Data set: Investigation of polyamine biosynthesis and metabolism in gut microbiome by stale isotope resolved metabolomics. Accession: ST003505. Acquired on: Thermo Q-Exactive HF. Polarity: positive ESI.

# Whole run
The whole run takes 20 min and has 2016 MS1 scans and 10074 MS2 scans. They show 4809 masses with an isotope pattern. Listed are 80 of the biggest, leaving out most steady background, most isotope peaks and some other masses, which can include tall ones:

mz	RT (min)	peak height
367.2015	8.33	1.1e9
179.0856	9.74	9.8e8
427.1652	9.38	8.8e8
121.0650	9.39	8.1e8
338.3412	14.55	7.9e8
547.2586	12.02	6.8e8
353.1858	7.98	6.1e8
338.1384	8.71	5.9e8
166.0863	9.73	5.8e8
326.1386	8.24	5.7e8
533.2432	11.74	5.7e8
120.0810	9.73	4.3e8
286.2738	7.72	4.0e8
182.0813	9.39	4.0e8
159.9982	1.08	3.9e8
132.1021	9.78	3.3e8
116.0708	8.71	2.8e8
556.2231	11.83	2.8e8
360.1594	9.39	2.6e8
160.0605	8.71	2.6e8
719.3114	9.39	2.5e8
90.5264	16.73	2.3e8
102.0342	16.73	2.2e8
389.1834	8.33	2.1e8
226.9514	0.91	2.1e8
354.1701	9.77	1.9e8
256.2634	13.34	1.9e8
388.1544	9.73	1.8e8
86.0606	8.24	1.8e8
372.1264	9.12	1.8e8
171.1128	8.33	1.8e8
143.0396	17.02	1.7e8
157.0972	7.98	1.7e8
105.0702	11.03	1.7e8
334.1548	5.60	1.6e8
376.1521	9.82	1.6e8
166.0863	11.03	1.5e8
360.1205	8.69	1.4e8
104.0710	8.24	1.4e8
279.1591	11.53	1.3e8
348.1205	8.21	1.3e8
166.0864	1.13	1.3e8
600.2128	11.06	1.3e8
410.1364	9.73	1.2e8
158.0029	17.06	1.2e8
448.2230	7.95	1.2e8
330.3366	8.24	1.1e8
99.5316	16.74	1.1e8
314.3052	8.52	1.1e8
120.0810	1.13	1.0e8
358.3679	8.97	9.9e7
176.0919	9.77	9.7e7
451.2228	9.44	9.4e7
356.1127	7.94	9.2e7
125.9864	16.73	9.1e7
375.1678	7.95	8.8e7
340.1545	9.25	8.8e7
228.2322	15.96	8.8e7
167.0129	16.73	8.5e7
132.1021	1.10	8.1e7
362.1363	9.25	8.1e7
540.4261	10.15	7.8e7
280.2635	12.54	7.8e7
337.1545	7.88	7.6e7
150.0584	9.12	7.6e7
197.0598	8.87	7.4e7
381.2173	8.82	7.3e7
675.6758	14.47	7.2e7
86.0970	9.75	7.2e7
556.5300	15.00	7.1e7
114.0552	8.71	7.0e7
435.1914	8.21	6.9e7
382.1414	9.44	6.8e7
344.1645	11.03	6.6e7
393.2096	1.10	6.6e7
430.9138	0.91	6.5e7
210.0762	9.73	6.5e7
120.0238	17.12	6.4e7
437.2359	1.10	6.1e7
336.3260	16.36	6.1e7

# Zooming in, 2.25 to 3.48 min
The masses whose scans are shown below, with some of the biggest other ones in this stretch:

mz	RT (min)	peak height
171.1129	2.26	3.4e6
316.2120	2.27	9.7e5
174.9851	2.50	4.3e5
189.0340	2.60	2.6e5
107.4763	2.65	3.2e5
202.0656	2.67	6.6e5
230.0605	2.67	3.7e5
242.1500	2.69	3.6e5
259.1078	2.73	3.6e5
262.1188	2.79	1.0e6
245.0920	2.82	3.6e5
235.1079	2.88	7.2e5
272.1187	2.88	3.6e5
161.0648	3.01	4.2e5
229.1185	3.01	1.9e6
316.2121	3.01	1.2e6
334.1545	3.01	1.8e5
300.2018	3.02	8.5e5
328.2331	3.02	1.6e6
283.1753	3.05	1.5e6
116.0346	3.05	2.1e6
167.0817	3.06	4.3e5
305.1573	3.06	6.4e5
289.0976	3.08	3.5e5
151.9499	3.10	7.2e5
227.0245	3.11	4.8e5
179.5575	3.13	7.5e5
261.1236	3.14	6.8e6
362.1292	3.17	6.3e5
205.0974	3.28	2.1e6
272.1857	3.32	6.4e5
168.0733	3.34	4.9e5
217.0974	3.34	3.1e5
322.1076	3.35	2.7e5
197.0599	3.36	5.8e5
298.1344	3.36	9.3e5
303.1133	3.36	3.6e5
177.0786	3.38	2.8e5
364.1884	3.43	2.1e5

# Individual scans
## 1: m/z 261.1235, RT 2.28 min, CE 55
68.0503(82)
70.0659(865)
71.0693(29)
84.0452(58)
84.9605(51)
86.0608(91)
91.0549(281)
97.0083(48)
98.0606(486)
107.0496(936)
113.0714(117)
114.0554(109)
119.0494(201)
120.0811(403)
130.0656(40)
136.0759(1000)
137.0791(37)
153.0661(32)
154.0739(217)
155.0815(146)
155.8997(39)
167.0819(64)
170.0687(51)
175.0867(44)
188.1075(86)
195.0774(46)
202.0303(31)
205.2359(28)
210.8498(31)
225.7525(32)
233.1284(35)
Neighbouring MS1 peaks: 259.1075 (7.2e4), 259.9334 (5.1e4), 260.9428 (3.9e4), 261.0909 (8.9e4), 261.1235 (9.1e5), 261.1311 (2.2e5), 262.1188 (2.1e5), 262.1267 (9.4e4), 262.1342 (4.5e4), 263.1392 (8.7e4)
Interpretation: [M+H]+ of C14H16N2O3: cyclo(tyrosyl-prolyl), O=C1NC(Cc2ccc(O)cc2)C(=O)N2CCCC12, or an isomer much like it. Class: Carboxylic acids and derivatives.
Assigned peaks: 195.0774 C9H11N2O3+ (loss of C5H6); 188.1075 C12H14NO+ (loss of C2H3NO2); 175.0867 C10H11N2O+ (loss of C4H6O2); 167.0819 C8H11N2O2+ (loss of C6H6O); 155.0815 C7H11N2O2+; 154.0739 C7H10N2O2+•; 136.0759 C8H10NO+; 120.0811 C8H10N+; 119.0494 C8H7O+; 114.0554 C5H8NO2+; 113.0714 C5H9N2O+; 107.0496 C7H7O+; 98.0606 C5H8NO+; 91.0549 C7H7+; 86.0608 C4H8NO+; 84.0452 C4H6NO+; 70.0659 C4H8N+; 68.0503 C4H6N+

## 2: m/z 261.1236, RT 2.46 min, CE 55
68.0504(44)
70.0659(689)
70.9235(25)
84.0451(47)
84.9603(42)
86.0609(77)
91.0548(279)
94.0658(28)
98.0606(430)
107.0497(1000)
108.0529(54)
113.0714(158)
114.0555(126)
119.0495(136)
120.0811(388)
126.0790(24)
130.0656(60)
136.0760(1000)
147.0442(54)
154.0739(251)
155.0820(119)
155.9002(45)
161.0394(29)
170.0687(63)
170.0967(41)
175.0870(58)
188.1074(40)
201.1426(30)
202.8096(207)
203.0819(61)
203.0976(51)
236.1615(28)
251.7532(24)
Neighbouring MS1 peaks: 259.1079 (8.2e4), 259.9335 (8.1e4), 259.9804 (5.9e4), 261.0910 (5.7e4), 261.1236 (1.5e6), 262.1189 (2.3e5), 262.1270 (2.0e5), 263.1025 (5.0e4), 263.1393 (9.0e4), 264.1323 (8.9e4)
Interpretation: [M+H]+ of C14H16N2O3: cyclo(tyrosyl-prolyl), O=C1NC(Cc2ccc(O)cc2)C(=O)N2CCCC12, or an isomer much like it. Class: Carboxylic acids and derivatives.
Assigned peaks: 203.0819 C11H11N2O2+ (loss of C3H6O); 175.0870 C10H11N2O+ (loss of C4H6O2); 170.0967 C12H12N+ (loss of C2H5NO3); 155.0820 C7H11N2O2+; 154.0739 C7H10N2O2+•; 147.0442 C9H7O2+; 136.0760 C8H10NO+; 130.0656 C9H8N+; 120.0811 C8H10N+; 119.0495 C8H7O+; 114.0555 C5H8NO2+; 113.0714 C5H9N2O+; 107.0497 C7H7O+; 98.0606 C5H8NO+; 91.0548 C7H7+; 86.0609 C4H8NO+; 84.0451 C4H6NO+; 70.0659 C4H8N+; 68.0504 C4H6N+

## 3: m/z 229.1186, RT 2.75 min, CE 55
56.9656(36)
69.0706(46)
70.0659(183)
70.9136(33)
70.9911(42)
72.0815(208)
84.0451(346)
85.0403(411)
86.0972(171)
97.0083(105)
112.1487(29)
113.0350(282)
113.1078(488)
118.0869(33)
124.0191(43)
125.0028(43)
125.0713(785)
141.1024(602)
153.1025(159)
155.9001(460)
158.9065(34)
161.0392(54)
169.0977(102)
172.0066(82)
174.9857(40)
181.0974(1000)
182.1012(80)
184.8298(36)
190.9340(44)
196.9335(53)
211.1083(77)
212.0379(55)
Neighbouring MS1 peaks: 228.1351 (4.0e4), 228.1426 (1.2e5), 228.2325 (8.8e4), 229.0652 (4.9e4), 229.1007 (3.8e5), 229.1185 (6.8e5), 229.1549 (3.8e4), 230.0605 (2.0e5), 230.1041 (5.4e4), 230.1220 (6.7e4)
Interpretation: Ion C10H17N2O4+, likely [M+H]+ of C10H16N2O4; structure open.
Assigned peaks: 211.1083 C10H15N2O3+ (loss of H2O); 181.0974 C9H13N2O2+ (loss of CH4O2); 169.0977 C8H13N2O2+ (loss of C2H4O2); 153.1025 C8H13N2O+ (loss of C2H4O3); 141.1024 C7H13N2O+ (loss of C3H4O3); 125.0713 C6H9N2O+; 113.1078 C6H13N2+; 113.0350 C4H5N2O2+; 86.0972 C5H12N+; 85.0403 C3H5N2O+; 84.0451 C4H6NO+; 72.0815 C4H10N+; 70.0659 C4H8N+; 69.0706 C5H9+

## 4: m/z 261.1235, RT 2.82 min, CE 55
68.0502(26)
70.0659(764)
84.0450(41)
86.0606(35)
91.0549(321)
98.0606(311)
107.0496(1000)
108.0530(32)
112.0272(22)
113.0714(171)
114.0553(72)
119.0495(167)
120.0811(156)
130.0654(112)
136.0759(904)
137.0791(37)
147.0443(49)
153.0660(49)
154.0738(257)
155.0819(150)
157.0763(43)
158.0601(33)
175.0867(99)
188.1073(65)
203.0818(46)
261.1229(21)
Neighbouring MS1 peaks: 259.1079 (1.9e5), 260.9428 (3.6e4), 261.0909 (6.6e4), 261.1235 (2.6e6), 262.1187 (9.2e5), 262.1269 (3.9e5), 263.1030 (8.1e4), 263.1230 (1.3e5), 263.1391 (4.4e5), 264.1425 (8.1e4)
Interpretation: [M+H]+, C14H16N2O3, O=C1C(Cc2ccc(O)cc2)N=C(O)C2CCCN12, cyclo(tyrosyl-prolyl) [level 2]. Belongs to Organic acids and derivatives / Carboxylic acids and derivatives.
Assigned peaks: 261.1229 precursor; 188.1073 C12H14NO+ (loss of C2H3NO2); 155.0819 C7H11N2O2+ (*C1N=C(O)C2CCCN2C1=O); 154.0738 C7H10N2O2+•; 153.0660 C7H9N2O2+ (*C1N=C(O)C2CCCN2C1=O); 147.0443 C9H7O2+; 136.0759 C8H10NO+ tyrosine immonium; 119.0495 C8H7O+; 114.0553 C5H8NO2+; 113.0714 C5H9N2O+; 107.0496 C7H7O+ hydroxybenzyl; 98.0606 C5H8NO+; 91.0549 C7H7+ benzyl/tropylium; 70.0659 C4H8N+ pyrrolinium (proline/pyrrolidine immonium)

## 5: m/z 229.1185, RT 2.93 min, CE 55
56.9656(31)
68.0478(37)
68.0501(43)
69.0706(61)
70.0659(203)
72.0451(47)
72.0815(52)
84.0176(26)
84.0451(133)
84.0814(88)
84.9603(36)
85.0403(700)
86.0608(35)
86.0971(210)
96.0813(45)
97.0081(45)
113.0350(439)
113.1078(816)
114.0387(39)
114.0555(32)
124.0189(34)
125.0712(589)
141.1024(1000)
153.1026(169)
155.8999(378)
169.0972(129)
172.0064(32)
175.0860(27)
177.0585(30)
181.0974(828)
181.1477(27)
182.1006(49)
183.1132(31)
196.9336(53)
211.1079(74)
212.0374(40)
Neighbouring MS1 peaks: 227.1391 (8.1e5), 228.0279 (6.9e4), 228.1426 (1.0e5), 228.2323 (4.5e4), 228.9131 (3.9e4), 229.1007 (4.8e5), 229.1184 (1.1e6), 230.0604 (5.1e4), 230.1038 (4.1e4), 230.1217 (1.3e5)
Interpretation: Ion C10H17N2O4+, likely [M+H]+ of C10H16N2O4; structure open.
Assigned peaks: 211.1079 C10H15N2O3+ (loss of H2O); 181.0974 C9H13N2O2+ (loss of CH4O2); 169.0972 C8H13N2O2+ (loss of C2H4O2); 153.1026 C8H13N2O+ (loss of C2H4O3); 141.1024 C7H13N2O+ (loss of C3H4O3); 125.0712 C6H9N2O+; 113.1078 C6H13N2+; 113.0350 C4H5N2O2+; 96.0813 C6H10N+; 86.0971 C5H12N+; 85.0403 C3H5N2O+; 84.0814 C5H10N+; 84.0451 C4H6NO+; 72.0815 C4H10N+; 72.0451 C3H6NO+; 70.0659 C4H8N+; 69.0706 C5H9+; 68.0501 C4H6N+

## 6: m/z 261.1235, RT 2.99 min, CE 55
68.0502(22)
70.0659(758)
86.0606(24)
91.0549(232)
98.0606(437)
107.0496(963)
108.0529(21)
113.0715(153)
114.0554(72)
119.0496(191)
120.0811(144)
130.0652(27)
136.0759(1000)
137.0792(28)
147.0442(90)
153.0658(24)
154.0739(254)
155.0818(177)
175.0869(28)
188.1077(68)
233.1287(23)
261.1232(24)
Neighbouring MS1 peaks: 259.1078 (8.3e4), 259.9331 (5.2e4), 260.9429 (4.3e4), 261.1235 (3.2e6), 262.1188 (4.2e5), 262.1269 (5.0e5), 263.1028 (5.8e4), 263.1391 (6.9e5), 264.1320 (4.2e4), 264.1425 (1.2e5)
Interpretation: [M+H]+ of cyclo(tyrosyl-prolyl) (C14H16N2O3); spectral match. O=C1C(Cc2ccc(O)cc2)N=C(O)C2CCCN12 Stereochemistry is not determined.
Assigned peaks: 261.1232 precursor; 233.1287 C13H17N2O2+ (loss of CO); 188.1077 C12H14NO+ (loss of C2H3NO2); 155.0818 C7H11N2O2+ (*C1N=C(O)C2CCCN2C1=O); 154.0739 C7H10N2O2+•; 153.0658 C7H9N2O2+ (*C1N=C(O)C2CCCN2C1=O); 147.0442 C9H7O2+; 136.0759 C8H10NO+ tyrosine immonium; 119.0496 C8H7O+; 114.0554 C5H8NO2+; 113.0715 C5H9N2O+; 107.0496 C7H7O+ hydroxybenzyl; 98.0606 C5H8NO+; 91.0549 C7H7+ benzyl/tropylium; 70.0659 C4H8N+ pyrrolinium (proline/pyrrolidine immonium)

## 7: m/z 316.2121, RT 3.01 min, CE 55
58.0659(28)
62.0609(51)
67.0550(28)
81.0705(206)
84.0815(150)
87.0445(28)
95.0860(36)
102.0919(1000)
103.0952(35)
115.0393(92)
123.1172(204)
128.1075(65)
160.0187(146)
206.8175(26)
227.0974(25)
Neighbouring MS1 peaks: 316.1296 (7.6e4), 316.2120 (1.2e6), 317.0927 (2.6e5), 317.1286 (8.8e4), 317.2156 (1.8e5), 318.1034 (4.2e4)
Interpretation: Ion C16H30NO5+, likely [M+H]+ of C16H29NO5; structure open.
Assigned peaks: 128.1075 C7H14NO+; 123.1172 C9H15+; 115.0393 C5H7O3+; 102.0919 C5H12NO+; 84.0815 C5H10N+; 81.0705 C6H9+; 62.0609 C2H8NO+

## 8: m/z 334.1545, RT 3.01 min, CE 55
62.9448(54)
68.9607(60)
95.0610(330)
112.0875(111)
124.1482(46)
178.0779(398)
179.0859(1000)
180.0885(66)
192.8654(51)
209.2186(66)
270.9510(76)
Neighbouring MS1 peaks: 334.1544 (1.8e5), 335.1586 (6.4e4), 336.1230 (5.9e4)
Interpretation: Ion C20H20N3O2+, likely [M+H]+ of C20H19N3O2; structure open. Class: Fluorenes.
Assigned peaks: 179.0859 C14H11+; 178.0779 C14H10+•; 112.0875 C5H10N3+; 95.0610 C5H7N2+

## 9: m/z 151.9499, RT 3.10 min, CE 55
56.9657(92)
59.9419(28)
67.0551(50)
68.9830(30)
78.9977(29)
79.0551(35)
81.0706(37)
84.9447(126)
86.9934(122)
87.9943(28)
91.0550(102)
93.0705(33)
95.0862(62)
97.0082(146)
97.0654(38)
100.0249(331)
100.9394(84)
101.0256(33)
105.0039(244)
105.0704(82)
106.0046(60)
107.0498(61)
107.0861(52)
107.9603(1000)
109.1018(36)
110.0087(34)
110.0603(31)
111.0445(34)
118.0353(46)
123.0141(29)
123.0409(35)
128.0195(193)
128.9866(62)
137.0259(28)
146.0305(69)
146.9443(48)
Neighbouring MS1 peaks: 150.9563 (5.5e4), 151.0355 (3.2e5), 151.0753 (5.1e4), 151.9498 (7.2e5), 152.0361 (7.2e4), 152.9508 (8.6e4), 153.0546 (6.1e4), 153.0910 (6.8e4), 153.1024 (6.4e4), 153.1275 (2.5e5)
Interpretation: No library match. No formula scored well. Mass differences fit CO2 to 107.9603.

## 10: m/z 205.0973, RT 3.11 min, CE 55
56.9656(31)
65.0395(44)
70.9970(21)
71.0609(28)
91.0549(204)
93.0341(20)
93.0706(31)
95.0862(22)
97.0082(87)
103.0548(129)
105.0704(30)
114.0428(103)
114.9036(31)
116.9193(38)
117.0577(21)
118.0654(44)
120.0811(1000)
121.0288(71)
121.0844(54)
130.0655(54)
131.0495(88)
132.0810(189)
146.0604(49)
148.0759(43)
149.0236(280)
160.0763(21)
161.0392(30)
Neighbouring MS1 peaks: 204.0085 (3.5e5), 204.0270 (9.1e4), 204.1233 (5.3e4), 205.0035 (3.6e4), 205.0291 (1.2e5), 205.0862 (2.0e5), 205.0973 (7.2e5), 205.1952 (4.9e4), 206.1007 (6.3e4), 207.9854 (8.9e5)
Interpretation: Ion C11H13N2O2+, likely [M+H]+ of C11H12N2O2; structure open.
Assigned peaks: 148.0759 C9H10NO+ (loss of C2H3NO); 146.0604 C9H8NO+ (loss of C2H5NO); 132.0810 C9H10N+ (loss of C2H3NO2); 131.0495 C9H7O+ (loss of C2H6N2O); 130.0655 C9H8N+ (loss of C2H5NO2); 121.0288 C7H5O2+ (loss of C4H8N2); 120.0811 C8H10N+ (loss of C3H3NO2); 118.0654 C8H8N+ (loss of C3H5NO2); 103.0548 C8H7+; 91.0549 C7H7+; 65.0395 C5H5+
Candidates for C11H12N2O2 [M+H]+, with the chance of each: O=C1CNC(=O)C(Cc2ccccc2)N1, p=0.21; other, p=0.79

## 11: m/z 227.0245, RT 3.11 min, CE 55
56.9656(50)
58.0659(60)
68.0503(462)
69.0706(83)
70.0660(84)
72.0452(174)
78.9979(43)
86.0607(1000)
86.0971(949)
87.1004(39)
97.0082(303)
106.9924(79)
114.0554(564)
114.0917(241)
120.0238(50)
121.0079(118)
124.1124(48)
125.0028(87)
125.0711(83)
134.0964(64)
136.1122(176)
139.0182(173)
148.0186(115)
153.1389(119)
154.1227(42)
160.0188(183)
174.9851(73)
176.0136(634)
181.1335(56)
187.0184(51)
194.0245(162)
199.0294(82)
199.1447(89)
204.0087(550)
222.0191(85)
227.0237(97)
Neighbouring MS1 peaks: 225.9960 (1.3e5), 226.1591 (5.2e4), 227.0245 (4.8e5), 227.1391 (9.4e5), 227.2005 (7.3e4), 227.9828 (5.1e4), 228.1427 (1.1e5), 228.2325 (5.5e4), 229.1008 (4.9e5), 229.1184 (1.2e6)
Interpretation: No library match. No formula scored well. By mass alone: 72.0452 C3H6NO+, 69.0706 C5H9+, 68.0503 C4H6N+. The spectrum may be mixed.

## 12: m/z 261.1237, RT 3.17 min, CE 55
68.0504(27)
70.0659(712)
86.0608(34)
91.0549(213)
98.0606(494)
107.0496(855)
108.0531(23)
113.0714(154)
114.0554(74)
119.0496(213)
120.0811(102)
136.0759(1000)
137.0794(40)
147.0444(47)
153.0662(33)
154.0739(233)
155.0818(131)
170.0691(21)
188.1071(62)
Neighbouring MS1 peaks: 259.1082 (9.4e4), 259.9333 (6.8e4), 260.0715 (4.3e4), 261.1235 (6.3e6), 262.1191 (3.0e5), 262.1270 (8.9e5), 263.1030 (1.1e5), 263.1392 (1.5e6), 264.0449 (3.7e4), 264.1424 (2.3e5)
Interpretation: cyclo(tyrosyl-prolyl), C14H16N2O3, [M+H]+, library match (level 2). SMILES O=C1C(Cc2ccc(O)cc2)N=C(O)C2CCCN12 No standard was run, so an isomer is possible. Belongs to Carboxylic acids and derivatives.
Assigned peaks: 188.1071 C12H14NO+ (loss of C2H3NO2); 155.0818 C7H11N2O2+ (*C1N=C(O)C2CCCN2C1=O); 154.0739 C7H10N2O2+•; 147.0444 C9H7O2+; 136.0759 C8H10NO+ tyrosine immonium; 119.0496 C8H7O+; 113.0714 C5H9N2O+; 107.0496 C7H7O+ hydroxybenzyl; 98.0606 C5H8NO+; 70.0659 C4H8N+ pyrrolinium (proline/pyrrolidine immonium)

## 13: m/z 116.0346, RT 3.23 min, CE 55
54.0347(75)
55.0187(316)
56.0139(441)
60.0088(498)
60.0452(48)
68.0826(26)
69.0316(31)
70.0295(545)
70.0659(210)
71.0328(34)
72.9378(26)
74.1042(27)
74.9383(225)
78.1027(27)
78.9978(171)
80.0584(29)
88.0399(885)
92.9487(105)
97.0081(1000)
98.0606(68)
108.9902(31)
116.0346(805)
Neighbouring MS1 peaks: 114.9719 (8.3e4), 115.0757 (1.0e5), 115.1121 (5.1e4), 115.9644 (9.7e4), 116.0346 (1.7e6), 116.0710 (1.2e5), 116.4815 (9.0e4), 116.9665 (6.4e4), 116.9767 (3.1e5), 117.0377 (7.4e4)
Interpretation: Ion C4H6NO3+, likely [M+H]+ of C4H5NO3; structure open.
Assigned peaks: 116.0346 precursor; 88.0399 C3H6NO2+ (loss of CO); 70.0295 C3H4NO+ (loss of CH2O2); 60.0452 C2H6NO+ (loss of C2O2); 60.0088 CH2NO2+ (loss of C3H4O); 56.0139 C2H2NO+ (loss of C2H4O2); 55.0187 C3H3O+ (loss of CH3NO2); 54.0347 C3H4N+ (loss of CH2O3)
Candidates for C4H5NO3 [M+H]+, with the chance of each: N-Hydroxysuccinimide, O=C1CCC(=O)N1O, p=0.27; other, p=0.73

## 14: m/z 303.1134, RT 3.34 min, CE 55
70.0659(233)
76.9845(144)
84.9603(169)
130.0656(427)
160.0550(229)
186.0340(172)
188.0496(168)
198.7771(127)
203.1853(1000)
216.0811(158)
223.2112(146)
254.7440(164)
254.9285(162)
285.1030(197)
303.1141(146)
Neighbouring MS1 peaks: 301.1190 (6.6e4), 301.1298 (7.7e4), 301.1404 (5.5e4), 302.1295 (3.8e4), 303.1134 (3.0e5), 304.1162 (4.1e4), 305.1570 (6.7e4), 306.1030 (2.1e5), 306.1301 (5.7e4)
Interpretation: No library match. No formula scored well. Mass differences fit H2O to 285.1030. By mass alone: 130.0656 C9H8N+, 70.0659 C4H8N+.

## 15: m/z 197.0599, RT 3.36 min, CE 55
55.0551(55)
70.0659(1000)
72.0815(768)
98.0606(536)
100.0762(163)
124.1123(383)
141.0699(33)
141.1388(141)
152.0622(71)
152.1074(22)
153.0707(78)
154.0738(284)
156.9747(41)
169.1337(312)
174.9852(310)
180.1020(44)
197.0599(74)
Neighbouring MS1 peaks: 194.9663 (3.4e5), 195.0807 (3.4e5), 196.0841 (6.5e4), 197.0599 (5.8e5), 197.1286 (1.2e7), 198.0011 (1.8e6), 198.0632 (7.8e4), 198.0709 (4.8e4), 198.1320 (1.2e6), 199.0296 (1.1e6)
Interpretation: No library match. No formula scored well. By mass alone: 100.0762 C5H10NO+, 72.0815 C4H10N+, 70.0659 C4H8N+. The spectrum may be mixed.

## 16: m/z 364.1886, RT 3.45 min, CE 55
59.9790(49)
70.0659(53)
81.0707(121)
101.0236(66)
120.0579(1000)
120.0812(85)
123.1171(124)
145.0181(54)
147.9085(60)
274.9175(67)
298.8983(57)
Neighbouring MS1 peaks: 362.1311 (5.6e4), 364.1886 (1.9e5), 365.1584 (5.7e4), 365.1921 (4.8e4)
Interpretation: Best ion formula, uncertain: C17H31ClNO5+.
Assigned peaks: 123.1171 C9H15+; 120.0812 C8H10N+; 120.0579 C5H11ClN+; 101.0236 C4H5O3+; 81.0707 C6H9+; 70.0659 C4H8N+
Candidates for C17H30ClNO5 [M+H]+, with the chance of each: CC1(C)CC(OC(=O)CCC(=O)OCCO)CC(C)(C)N1CCCl (in silico), p=0.20; other, p=0.80

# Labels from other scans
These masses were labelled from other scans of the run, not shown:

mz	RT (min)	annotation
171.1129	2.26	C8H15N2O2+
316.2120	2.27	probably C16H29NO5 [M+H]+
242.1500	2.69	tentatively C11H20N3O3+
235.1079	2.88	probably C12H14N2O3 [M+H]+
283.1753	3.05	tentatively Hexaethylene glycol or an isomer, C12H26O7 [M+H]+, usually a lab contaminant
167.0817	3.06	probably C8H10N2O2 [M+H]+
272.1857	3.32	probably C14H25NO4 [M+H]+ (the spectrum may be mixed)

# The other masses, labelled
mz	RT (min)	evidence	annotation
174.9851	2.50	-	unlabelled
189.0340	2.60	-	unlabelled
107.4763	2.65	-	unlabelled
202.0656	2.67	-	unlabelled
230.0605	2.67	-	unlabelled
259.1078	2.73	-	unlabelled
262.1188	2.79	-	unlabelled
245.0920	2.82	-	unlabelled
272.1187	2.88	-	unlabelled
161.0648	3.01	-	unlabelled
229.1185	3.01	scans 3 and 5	probably C10H16N2O4 [M+H]+
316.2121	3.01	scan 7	probably C16H29NO5 [M+H]+
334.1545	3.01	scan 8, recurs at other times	probably C20H19N3O2 [M+H]+ (perhaps background, or a peak's tail)
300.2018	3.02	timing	probably [M+NH4]+ of the molecule that gives 283.1753 (tentatively Hexaethylene glycol or an isomer), usually a lab contaminant
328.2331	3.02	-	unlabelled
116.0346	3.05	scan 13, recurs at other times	probably C4H5NO3 [M+H]+ (perhaps background, or a peak's tail)
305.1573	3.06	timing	probably [M+Na]+ of the molecule that gives 283.1753 (tentatively Hexaethylene glycol or an isomer), usually a lab contaminant
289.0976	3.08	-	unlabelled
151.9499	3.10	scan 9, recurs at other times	unlabelled (perhaps background, or a peak's tail)
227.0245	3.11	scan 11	unlabelled
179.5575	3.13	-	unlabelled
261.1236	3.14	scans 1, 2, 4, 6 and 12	cyclo(tyrosyl-prolyl) or an isomer, C14H16N2O3 [M+H]+
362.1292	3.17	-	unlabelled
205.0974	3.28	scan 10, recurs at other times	probably C11H12N2O2 [M+H]+ (perhaps background, or a peak's tail)
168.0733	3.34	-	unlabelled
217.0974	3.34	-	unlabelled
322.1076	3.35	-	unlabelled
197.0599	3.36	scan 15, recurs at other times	unlabelled (perhaps background, or a peak's tail)
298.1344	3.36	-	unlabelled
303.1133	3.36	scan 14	unlabelled
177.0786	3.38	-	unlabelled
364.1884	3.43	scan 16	tentatively C17H31ClNO5+

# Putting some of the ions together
- At 3.05 min, 3 masses probably come from one molecule, tentatively Hexaethylene glycol or an isomer (C12H26O7), usually a lab contaminant: 283.1753 [M+H]+, 305.1573 [M+Na]+ and 300.2018 [M+NH4]+.